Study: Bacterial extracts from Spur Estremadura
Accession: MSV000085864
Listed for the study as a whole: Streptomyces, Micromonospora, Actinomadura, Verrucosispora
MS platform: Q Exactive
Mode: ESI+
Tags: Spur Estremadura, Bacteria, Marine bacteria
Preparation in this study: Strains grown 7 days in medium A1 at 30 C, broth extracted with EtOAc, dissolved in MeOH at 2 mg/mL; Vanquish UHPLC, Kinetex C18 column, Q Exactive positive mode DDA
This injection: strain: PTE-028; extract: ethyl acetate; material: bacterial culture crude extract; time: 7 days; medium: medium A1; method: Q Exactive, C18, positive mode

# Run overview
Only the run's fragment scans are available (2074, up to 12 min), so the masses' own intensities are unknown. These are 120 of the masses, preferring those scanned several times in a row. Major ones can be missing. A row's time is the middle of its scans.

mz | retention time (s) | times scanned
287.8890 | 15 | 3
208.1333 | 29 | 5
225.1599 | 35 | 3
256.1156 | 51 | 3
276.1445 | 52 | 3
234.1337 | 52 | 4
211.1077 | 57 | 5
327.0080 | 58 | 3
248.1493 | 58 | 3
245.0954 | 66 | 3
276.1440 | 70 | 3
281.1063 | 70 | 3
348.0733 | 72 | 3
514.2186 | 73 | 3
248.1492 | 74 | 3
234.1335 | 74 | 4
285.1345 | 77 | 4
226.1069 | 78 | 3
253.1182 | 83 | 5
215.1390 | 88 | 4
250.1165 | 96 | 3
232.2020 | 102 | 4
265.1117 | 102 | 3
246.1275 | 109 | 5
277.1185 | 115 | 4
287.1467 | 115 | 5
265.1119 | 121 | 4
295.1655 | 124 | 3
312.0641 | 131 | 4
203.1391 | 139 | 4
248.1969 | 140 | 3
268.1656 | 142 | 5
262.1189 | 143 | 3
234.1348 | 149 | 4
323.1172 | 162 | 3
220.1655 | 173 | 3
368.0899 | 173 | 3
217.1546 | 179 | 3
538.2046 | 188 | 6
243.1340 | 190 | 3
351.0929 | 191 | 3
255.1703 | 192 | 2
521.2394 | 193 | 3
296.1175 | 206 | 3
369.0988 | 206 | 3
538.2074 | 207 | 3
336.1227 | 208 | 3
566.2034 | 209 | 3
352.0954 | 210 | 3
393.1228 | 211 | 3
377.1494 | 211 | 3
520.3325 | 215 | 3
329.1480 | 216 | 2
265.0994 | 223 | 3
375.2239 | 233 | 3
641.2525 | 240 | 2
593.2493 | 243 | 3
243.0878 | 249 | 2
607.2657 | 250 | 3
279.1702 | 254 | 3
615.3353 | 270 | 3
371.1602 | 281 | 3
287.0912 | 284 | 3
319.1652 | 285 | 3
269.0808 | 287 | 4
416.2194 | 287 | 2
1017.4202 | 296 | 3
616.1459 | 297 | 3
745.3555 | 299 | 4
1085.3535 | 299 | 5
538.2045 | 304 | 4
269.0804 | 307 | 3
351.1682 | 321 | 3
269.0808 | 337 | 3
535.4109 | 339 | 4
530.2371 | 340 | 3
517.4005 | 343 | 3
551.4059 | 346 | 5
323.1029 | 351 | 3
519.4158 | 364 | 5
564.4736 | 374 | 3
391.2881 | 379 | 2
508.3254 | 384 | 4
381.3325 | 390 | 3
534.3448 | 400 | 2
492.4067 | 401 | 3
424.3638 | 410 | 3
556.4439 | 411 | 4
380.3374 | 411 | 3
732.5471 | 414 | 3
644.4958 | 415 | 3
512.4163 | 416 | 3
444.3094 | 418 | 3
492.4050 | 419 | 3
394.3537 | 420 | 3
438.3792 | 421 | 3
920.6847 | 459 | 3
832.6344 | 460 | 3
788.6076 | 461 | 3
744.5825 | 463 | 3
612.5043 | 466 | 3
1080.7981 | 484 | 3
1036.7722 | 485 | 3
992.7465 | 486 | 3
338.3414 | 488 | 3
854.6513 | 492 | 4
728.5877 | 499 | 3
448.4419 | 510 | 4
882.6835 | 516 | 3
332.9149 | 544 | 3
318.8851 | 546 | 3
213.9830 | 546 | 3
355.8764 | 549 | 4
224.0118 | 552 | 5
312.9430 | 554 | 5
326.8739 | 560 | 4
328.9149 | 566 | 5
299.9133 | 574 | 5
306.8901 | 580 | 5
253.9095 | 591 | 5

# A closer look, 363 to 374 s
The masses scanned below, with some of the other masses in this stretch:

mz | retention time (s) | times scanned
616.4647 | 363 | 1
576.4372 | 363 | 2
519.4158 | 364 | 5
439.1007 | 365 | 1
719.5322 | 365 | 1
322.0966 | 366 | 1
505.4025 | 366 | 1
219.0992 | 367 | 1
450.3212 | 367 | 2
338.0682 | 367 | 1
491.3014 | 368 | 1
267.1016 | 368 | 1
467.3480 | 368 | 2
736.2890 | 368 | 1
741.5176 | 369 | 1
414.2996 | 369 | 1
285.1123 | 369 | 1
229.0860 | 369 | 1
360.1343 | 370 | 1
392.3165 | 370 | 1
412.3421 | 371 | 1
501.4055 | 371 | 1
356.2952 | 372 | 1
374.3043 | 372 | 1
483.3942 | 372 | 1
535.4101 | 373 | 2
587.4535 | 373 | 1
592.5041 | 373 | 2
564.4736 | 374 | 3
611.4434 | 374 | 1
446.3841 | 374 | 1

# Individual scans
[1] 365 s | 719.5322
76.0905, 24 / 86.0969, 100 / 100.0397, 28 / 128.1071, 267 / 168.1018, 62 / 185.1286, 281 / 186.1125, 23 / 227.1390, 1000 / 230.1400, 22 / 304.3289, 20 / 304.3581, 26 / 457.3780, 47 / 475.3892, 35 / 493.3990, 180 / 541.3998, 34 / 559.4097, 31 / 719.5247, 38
By mass alone: 86.0969 C5H12N+. Formula candidates: C38H76N2O8P+, score 0.15.

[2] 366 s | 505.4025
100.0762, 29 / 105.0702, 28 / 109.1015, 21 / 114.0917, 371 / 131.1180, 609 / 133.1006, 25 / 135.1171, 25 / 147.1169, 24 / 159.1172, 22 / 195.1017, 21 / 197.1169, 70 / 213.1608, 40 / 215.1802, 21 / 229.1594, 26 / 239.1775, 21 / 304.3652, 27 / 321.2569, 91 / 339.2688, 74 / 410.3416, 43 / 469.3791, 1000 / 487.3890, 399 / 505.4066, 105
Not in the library, but it fragments like a known compound (CC(CCC(=O)N1CCNCC1)C1CCC2C3CCC4CC(O)CCC4(C)C3CC(O)C12C) offset by +44.0262 = +C2H4O. Formula C30H52N2O4, [M+H]+. The link is tentative.
Fragment ions: 105.0702 = C8H9+; 109.1015 = C8H13+; 131.1180 = C6H15N2O+; 135.1171 = C10H15+; 147.1169 = C11H15+; 159.1172 = C12H15+; 213.1608 = C11H21N2O2+; 215.1802 = C16H23+; 229.1594 = C16H21O+; 469.3791 = C30H49N2O2+; 487.3890 = C30H51N2O3+

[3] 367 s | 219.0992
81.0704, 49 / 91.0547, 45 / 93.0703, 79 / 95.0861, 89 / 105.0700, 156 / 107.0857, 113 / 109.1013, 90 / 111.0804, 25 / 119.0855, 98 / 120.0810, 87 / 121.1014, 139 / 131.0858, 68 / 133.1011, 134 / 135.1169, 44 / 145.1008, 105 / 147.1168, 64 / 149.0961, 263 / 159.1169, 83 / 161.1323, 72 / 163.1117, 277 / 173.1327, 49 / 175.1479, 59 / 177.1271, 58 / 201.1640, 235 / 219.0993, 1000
By mass alone: 147.1168 C11H15+, 135.1169 C10H15+, 133.1011 C10H13+, 121.1014 C9H13+, 119.0855 C9H11+, 109.1013 C8H13+, 107.0857 C8H11+, 105.0700 C8H9+, 95.0861 C7H11+, 93.0703 C7H9+, 91.0547 C7H7+, 81.0704 C6H9+.

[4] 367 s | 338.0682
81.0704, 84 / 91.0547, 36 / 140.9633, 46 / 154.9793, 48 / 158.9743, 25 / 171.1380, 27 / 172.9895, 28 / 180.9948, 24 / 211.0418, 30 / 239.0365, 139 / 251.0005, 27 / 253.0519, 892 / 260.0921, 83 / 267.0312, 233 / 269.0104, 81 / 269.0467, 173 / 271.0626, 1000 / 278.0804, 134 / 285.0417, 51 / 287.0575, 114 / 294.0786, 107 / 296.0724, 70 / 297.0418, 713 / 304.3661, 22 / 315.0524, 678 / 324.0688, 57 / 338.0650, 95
Precursor loses CO2 to 294.0786. Formula candidates: C15H16NO6S+, score 0.50; C18H13ClN3O2+, score 0.17. Top candidate: [M+H]+ of C15H15NO6S. If C15H16NO6S+: assigned product ions: 297.0418 C13H13O6S+, 294.0786 C14H16NO4S+, 285.0417 C12H13O6S+, 271.0626 C12H15O5S+, 269.0467 C12H13O5S+, 269.0104 C11H9O6S+, 267.0312 C12H11O5S+, 260.0921 C14H14NO4+, 253.0519 C12H13O4S+, 239.0365 C11H11O4S+, 81.0704 C6H9+.

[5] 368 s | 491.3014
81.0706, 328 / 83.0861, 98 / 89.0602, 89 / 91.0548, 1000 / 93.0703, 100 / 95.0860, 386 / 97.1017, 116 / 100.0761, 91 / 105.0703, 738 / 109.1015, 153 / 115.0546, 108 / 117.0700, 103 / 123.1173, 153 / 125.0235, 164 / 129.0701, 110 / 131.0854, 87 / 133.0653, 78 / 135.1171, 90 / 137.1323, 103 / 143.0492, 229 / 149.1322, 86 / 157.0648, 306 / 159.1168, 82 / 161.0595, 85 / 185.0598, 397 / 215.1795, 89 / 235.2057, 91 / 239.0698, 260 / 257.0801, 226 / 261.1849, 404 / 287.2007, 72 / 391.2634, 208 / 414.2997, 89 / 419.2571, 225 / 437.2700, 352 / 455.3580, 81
C28H43O7+; most likely C28H42O7 as [M+H]+. No structure assigned. Estimated probability 0.81.
Fragment ions: 81.0706 = C6H9+; 83.0861 = C6H11+; 91.0548 = C7H7+; 93.0703 = C7H9+; 95.0860 = C7H11+; 97.1017 = C7H13+; 105.0703 = C8H9+; 109.1015 = C8H13+; 115.0546 = C9H7+; 117.0700 = C9H9+; 123.1173 = C9H15+; 125.0235 = C6H5O3+; 129.0701 = C10H9+; 131.0854 = C10H11+; 133.0653 = C9H9O+; 135.1171 = C10H15+; 137.1323 = C10H17+; 143.0492 = C10H7O+; 149.1322 = C11H17+; 157.0648 = C11H9O+; 159.1168 = C12H15+; 161.0595 = C10H9O2+; 185.0598 = C12H9O2+; 215.1795 = C16H23+; 235.2057 = C16H27O+; 239.0698 = C15H11O3+; 257.0801 = C15H13O4+; 261.1849 = C17H25O2+; 287.2007 = C19H27O2+; 391.2634 = C27H35O2+; 419.2571 = C28H35O3+; 437.2700 = C28H37O4+

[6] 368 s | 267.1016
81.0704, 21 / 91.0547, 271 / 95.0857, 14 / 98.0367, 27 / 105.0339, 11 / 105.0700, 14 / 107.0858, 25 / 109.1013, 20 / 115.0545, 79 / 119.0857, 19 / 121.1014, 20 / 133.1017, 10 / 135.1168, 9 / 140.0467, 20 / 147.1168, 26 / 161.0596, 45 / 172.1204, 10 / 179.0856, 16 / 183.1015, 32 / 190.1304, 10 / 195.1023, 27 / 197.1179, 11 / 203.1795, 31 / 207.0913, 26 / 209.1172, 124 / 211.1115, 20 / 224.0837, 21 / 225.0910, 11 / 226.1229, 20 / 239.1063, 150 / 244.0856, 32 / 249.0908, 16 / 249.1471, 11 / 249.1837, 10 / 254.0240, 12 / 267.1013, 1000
Composition C17H15O3+; not identified further. Estimated probability 1.00.
Fragment ions: 81.0704 = C6H9+; 91.0547 = C7H7+; 105.0339 = C7H5O+; 105.0700 = C8H9+; 115.0545 = C9H7+; 119.0857 = C9H11+; 161.0596 = C10H9O2+; 179.0856 = C14H11+; 211.1115 = C15H15O+; 225.0910 = C15H13O2+; 239.1063 = C16H15O2+; 249.0908 = C17H13O2+; 267.1013 = C17H15O3+ (precursor)

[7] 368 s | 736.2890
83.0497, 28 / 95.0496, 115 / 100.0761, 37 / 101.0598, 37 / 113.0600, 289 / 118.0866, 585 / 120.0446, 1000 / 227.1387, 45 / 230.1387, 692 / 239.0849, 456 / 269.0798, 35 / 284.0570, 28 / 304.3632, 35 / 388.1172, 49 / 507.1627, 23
C42H38N7O6+; most likely C21H17N3O3 as [2M+NH4]+. No structure assigned. Another ion of the same compound would help confirm this. Estimated probability 0.79.
Fragment ions: 95.0496 = C6H7O+; 113.0600 = C6H9O2+; 118.0866 = C5H12NO2+; 120.0446 = C7H6NO+; 227.1387 = C11H19N2O3+; 230.1387 = C11H20NO4+; 239.0849 = C19H11+

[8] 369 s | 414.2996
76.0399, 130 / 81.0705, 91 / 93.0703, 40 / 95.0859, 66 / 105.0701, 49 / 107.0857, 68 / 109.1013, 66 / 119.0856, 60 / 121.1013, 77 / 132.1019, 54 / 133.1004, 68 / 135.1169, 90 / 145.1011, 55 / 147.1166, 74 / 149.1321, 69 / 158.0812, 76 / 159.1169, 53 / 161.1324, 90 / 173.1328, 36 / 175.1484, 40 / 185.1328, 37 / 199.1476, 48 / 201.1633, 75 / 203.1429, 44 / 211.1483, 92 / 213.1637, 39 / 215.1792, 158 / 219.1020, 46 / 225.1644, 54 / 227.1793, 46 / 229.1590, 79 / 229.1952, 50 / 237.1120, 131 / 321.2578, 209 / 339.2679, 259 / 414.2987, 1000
Composition C26H40NO3+; not identified further. Estimated probability 1.00. Class: Steroids and steroid derivatives.
Fragment ions: 76.0399 = C2H6NO2+; 81.0705 = C6H9+; 93.0703 = C7H9+; 95.0859 = C7H11+; 105.0701 = C8H9+; 107.0857 = C8H11+; 109.1013 = C8H13+; 119.0856 = C9H11+; 121.1013 = C9H13+; 132.1019 = C6H14NO2+; 133.1004 = C10H13+; 135.1169 = C10H15+; 145.1011 = C11H13+; 147.1166 = C11H15+; 149.1321 = C11H17+; 158.0812 = C7H12NO3+; 159.1169 = C12H15+; 161.1324 = C12H17+; 173.1328 = C13H17+; 175.1484 = C13H19+; 185.1328 = C14H17+; 199.1476 = C15H19+; 201.1633 = C15H21+; 203.1429 = C14H19O+; 211.1483 = C16H19+; 213.1637 = C16H21+; 215.1792 = C16H23+; 219.1020 = C13H15O3+; 225.1644 = C17H21+; 227.1793 = C17H23+; 229.1590 = C16H21O+; 229.1952 = C17H25+; 321.2578 = C24H33+; 339.2679 = C24H35O+; 414.2987 = C26H40NO3+ (precursor)

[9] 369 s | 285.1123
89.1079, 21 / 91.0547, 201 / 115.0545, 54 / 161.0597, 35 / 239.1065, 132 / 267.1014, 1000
C17H17O4+; most likely C17H16O4 as [M+H]+. No structure assigned. Estimated probability 0.93.
Fragment ions: 91.0547 = C7H7+; 115.0545 = C9H7+; 239.1065 = C16H15O2+; 267.1014 = C17H15O3+

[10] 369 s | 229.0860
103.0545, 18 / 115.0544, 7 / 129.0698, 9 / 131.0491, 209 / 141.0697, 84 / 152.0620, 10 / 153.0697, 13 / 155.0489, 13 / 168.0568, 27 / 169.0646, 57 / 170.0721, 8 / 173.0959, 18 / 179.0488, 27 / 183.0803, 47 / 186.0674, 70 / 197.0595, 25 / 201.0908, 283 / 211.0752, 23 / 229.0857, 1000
[M+H]+ of Desmethoxyyangonin (C14H12O3); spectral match. COc1cc(C=Cc2ccccc2)oc(=O)c1.
Fragment ions: 103.0545 = C8H7+ (*C=Cc1ccccc1); 115.0544 = C9H7+; 129.0698 = C10H9+; 131.0491 = C9H7O+; 141.0697 = C11H9+; 153.0697 = C12H9+; 155.0489 = C11H7O+; 169.0646 = C12H9O+; 173.0959 = C12H13O+; 179.0488 = C13H7O+; 183.0803 = C13H11O+; 186.0674 = C12H10O2+•; 197.0595 = C13H9O2+; 201.0908 = C13H13O2+; 211.0752 = C14H11O2+; 229.0857 = C14H13O3+ (precursor)

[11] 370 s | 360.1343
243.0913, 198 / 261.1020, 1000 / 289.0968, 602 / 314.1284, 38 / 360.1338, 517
C21H18N3O3+; most likely C21H17N3O3 as [M+H]+. No structure assigned. Estimated probability 0.89.
Fragment ions: 243.0913 = C17H11N2+; 261.1020 = C17H13N2O+; 289.0968 = C18H13N2O2+; 360.1338 = C21H18N3O3+ (precursor)
Ranked candidates for C21H17N3O3 [M+H]+: CC(NC(=O)c1cc2c([nH]c3ccccc32)c(-c2ccccc2)n1)C(=O)O, p=48%; not listed, p=52%

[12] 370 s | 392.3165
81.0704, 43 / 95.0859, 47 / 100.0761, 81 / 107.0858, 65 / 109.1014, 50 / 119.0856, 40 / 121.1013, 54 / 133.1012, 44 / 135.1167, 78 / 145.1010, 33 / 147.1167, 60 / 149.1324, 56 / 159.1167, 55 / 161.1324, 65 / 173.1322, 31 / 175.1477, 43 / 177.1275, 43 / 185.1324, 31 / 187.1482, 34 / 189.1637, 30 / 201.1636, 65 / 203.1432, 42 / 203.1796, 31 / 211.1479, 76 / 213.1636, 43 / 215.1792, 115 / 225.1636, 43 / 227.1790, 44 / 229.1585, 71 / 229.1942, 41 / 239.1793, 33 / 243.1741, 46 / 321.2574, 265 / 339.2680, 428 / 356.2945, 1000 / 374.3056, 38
Formula only (level 4): ion C24H42NO3+; adduct uncertain.
Fragment ions: 81.0704 = C6H9+; 95.0859 = C7H11+; 100.0761 = C5H10NO+; 107.0858 = C8H11+; 109.1014 = C8H13+; 119.0856 = C9H11+; 121.1013 = C9H13+; 133.1012 = C10H13+; 135.1167 = C10H15+; 147.1167 = C11H15+; 149.1324 = C11H17+; 159.1167 = C12H15+; 161.1324 = C12H17+; 175.1477 = C13H19+; 177.1275 = C12H17O+; 201.1636 = C15H21+; 203.1432 = C14H19O+; 211.1479 = C16H19+; 213.1636 = C16H21+; 215.1792 = C16H23+; 229.1942 = C17H25+; 321.2574 = C24H33+; 339.2680 = C24H35O+; 356.2945 = C24H38NO+

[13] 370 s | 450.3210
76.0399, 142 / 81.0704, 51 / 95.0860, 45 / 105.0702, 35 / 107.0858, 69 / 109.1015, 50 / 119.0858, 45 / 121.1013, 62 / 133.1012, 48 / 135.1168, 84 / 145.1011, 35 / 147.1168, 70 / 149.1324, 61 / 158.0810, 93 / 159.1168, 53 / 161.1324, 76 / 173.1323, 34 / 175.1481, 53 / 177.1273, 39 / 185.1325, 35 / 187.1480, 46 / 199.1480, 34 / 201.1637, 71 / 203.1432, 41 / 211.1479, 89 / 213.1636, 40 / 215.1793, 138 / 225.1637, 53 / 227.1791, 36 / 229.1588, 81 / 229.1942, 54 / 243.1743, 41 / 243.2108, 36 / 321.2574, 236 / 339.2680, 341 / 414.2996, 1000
[M+H]+ of C26H43NO5: Glycoursodeoxycholic acid, CC(CCC(=O)NCC(=O)O)C1CCC2C3C(O)CC4CC(O)CCC4(C)C3CCC12C, or an isomer much like it. Estimated probability 0.98. Class: Steroids and steroid derivatives.
Fragment ions: 76.0399 = C2H6NO2+; 81.0704 = C6H9+; 95.0860 = C7H11+; 107.0858 = C8H11+; 109.1015 = C8H13+; 119.0858 = C9H11+; 121.1013 = C9H13+; 133.1012 = C10H13+; 135.1168 = C10H15+; 147.1168 = C11H15+; 149.1324 = C11H17+; 158.0810 = C7H12NO3+; 159.1168 = C12H15+; 161.1324 = C12H17+; 175.1481 = C13H19+; 187.1480 = C14H19+; 201.1637 = C15H21+; 203.1432 = C14H19O+; 211.1479 = C16H19+; 215.1793 = C16H23+; 225.1637 = C17H21+; 229.1588 = C16H21O+; 229.1942 = C17H25+; 243.1743 = C17H23O+; 321.2574 = C24H33+; 339.2680 = C24H35O+; 414.2996 = C26H40NO3+

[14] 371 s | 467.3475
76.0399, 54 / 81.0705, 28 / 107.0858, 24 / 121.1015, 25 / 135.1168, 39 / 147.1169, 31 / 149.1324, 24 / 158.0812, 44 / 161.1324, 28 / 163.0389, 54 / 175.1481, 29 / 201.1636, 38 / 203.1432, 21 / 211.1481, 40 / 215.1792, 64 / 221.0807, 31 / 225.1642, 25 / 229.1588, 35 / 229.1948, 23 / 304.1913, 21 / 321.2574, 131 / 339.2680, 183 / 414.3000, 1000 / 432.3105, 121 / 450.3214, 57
Elutes with scan 13, and together they fit one molecule, C26H43NO5, as [M+H]+ there and [M+NH4]+ here. [M+NH4]+ of C26H43NO5: Glycoursodeoxycholic acid, CC(CCC(=O)NCC(=O)O)C1CCC2C3C(O)CC4CC(O)CCC4(C)C3CCC12C, or an isomer much like it. Estimated probability 0.92.
Fragment ions: 76.0399 = C2H6NO2+; 158.0812 = C7H12NO3+; 163.0389 = C9H7O3+; 211.1481 = C16H19+; 215.1792 = C16H23+; 321.2574 = C24H33+; 339.2680 = C24H35O+; 414.3000 = C26H40NO3+; 432.3105 = C26H42NO4+; 450.3214 = C26H44NO5+
Ranked candidates for C26H43NO5 [M+NH4]+: Glycoursodeoxycholic acid, CC(CCC(=O)NCC(=O)O)C1CCC2C3C(O)CC4CC(O)CCC4(C)C3CCC12C, p=29%; glycodeoxycholic acid, CC(CCC(=O)NCC(=O)O)C1CCC2C3CCC4CC(O)CCC4(C)C3CC(O)C12C, p=12%; Glycohyodeoxycholic acid, CC(CCC(=O)NCC(=O)O)C1CCC2C3CC(O)C4CC(O)CCC4(C)C3CCC12C, p=6%; not listed, p=53%

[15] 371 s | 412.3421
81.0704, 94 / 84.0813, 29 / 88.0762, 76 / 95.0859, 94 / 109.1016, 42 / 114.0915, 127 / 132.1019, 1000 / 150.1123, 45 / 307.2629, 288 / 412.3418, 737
Composition C24H46NO4+; not identified further. Estimated probability 1.00. Class: Fatty Acyls.
Fragment ions: 81.0704 = C6H9+; 88.0762 = C4H10NO+; 95.0859 = C7H11+; 109.1016 = C8H13+; 114.0915 = C6H12NO+; 132.1019 = C6H14NO2+; 150.1123 = C6H16NO3+; 307.2629 = C20H35O2+; 412.3418 = C24H46NO4+ (precursor)

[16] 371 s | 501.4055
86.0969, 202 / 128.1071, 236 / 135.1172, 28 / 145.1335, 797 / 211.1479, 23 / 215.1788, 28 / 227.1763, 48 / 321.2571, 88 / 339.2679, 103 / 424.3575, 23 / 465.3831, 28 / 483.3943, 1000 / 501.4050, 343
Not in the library, but it fragments like a known compound (CC(=O)NCCCCCNC1CCC2(C)C(C1)CC(O)C1C2CCC2(C)C(C(C)CCC(=O)O)CCC12) offset by -18.0106 = -H2O. That gives C31H53N2O3+. Reads as water lost: an anhydro form, or an in-source dehydration ion of the same compound. Treat the relationship as a lead only.
Fragment ions: 86.0969 = C5H12N+; 128.1071 = C7H14NO+; 135.1172 = C10H15+; 145.1335 = C7H17N2O+; 211.1479 = C16H19+; 215.1788 = C16H23+; 339.2679 = C24H35O+; 483.3943 = C31H51N2O2+; 501.4050 = C31H53N2O3+ (precursor)

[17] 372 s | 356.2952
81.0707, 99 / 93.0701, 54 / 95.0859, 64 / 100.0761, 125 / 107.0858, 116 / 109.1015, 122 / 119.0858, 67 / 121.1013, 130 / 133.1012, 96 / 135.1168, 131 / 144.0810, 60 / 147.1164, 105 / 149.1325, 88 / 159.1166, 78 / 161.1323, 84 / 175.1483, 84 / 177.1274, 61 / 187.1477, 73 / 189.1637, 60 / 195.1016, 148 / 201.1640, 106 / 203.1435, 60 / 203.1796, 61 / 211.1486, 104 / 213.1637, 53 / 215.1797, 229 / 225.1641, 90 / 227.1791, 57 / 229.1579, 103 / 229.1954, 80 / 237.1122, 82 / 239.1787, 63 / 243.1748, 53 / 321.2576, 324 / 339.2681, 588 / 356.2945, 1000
Composition C24H38NO+; not identified further. Estimated probability 0.96. Class: Steroids and steroid derivatives.
Fragment ions: 81.0707 = C6H9+; 93.0701 = C7H9+; 95.0859 = C7H11+; 100.0761 = C5H10NO+; 107.0858 = C8H11+; 109.1015 = C8H13+; 119.0858 = C9H11+; 121.1013 = C9H13+; 133.1012 = C10H13+; 135.1168 = C10H15+; 144.0810 = C10H10N+; 147.1164 = C11H15+; 149.1325 = C11H17+; 159.1166 = C12H15+; 161.1323 = C12H17+; 175.1483 = C13H19+; 177.1274 = C12H17O+; 187.1477 = C14H19+; 189.1637 = C14H21+; 201.1640 = C15H21+; 203.1435 = C14H19O+; 203.1796 = C15H23+; 211.1486 = C16H19+; 213.1637 = C16H21+; 215.1797 = C16H23+; 225.1641 = C17H21+; 227.1791 = C17H23+; 229.1579 = C16H21O+; 229.1954 = C17H25+; 239.1787 = C18H23+; 243.1748 = C17H23O+; 321.2576 = C24H33+; 339.2681 = C24H35O+; 356.2945 = C24H38NO+ (precursor)

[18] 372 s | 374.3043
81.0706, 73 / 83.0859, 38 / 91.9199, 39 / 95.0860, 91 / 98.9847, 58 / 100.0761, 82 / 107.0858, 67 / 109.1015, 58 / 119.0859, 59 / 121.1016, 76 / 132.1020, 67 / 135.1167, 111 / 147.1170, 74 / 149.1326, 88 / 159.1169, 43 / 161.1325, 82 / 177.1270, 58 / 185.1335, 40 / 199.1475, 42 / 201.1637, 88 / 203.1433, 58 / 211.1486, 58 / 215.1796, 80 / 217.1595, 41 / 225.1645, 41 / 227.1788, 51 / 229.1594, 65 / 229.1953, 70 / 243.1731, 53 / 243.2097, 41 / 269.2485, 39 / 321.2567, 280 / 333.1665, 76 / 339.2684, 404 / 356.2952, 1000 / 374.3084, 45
Best ion formula, uncertain: C24H40NO2+. Estimated probability 0.70.
Fragment ions: 81.0706 = C6H9+; 95.0860 = C7H11+; 100.0761 = C5H10NO+; 107.0858 = C8H11+; 109.1015 = C8H13+; 119.0859 = C9H11+; 121.1016 = C9H13+; 132.1020 = C6H14NO2+; 135.1167 = C10H15+; 147.1170 = C11H15+; 149.1326 = C11H17+; 159.1169 = C12H15+; 161.1325 = C12H17+; 177.1270 = C12H17O+; 185.1335 = C14H17+; 199.1475 = C15H19+; 201.1637 = C15H21+; 203.1433 = C14H19O+; 215.1796 = C16H23+; 217.1595 = C15H21O+; 227.1788 = C17H23+; 229.1594 = C16H21O+; 229.1953 = C17H25+; 243.1731 = C17H23O+; 243.2097 = C18H27+; 321.2567 = C24H33+; 339.2684 = C24H35O+; 356.2952 = C24H38NO+; 374.3084 = C24H40NO2+ (precursor)

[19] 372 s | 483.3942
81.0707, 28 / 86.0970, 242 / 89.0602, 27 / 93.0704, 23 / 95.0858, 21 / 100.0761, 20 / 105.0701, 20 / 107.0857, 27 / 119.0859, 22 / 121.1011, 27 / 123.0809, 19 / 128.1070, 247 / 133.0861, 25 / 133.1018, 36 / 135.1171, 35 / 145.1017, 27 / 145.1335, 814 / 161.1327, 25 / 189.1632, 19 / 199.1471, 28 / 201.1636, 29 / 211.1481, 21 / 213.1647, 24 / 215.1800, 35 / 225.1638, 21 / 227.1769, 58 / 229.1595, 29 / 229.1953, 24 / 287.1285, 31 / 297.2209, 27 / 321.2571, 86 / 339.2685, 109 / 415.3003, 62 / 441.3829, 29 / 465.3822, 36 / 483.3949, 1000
Best ion formula, uncertain: C31H51N2O2+. Estimated probability 0.80.
Fragment ions: 86.0970 = C5H12N+; 128.1070 = C7H14NO+; 133.1018 = C10H13+; 135.1171 = C10H15+; 145.1335 = C7H17N2O+; 215.1800 = C16H23+; 321.2571 = C24H33+; 339.2685 = C24H35O+; 465.3822 = C31H49N2O+; 483.3949 = C31H51N2O2+ (precursor)

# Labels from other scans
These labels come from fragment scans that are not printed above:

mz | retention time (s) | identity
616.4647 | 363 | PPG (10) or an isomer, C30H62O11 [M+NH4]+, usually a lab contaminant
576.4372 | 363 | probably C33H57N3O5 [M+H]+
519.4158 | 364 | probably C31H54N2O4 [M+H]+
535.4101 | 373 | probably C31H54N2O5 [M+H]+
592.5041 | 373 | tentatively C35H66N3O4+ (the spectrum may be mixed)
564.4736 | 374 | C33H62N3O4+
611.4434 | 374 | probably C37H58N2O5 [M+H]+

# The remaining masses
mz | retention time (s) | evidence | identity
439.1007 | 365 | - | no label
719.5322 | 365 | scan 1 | no label
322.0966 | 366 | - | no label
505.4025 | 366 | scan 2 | probably C30H52N2O4 [M+H]+
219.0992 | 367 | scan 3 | no label
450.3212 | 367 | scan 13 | Glycoursodeoxycholic acid or an isomer, C26H43NO5 [M+H]+
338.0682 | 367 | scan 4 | no label
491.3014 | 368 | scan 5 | probably C28H42O7 [M+H]+
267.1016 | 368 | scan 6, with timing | probably [M+H-H2O]+ of the molecule that gives 285.1123 (C17H16O4)
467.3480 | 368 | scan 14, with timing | probably [M+NH4]+ of the molecule that gives 450.3212 (Glycoursodeoxycholic acid or an isomer)
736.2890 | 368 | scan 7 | probably C21H17N3O3 [2M+NH4]+
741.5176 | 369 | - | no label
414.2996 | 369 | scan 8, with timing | probably [M+H-2H2O]+ of the molecule that gives 450.3212 (Glycoursodeoxycholic acid or an isomer)
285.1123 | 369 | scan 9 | probably C17H16O4 [M+H]+
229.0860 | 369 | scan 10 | putatively Desmethoxyyangonin, C14H12O3 [M+H]+
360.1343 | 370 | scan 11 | probably C21H17N3O3 [M+H]+
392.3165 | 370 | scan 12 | C24H42NO3+
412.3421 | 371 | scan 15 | C24H46NO4+
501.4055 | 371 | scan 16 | C31H53N2O3+
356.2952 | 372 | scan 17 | C24H38NO+
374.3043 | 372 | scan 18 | tentatively C24H40NO2+
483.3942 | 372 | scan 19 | tentatively C31H51N2O2+
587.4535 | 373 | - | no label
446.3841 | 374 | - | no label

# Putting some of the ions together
- At 367 s, 3 masses probably come from one molecule, Glycoursodeoxycholic acid or an isomer (C26H43NO5): 450.3212 [M+H]+, 467.3480 [M+NH4]+ and 414.2996 [M+H-2H2O]+.
- At 369 s, 2 masses probably come from one molecule, C17H16O4: 285.1123 [M+H]+ and 267.1016 [M+H-H2O]+.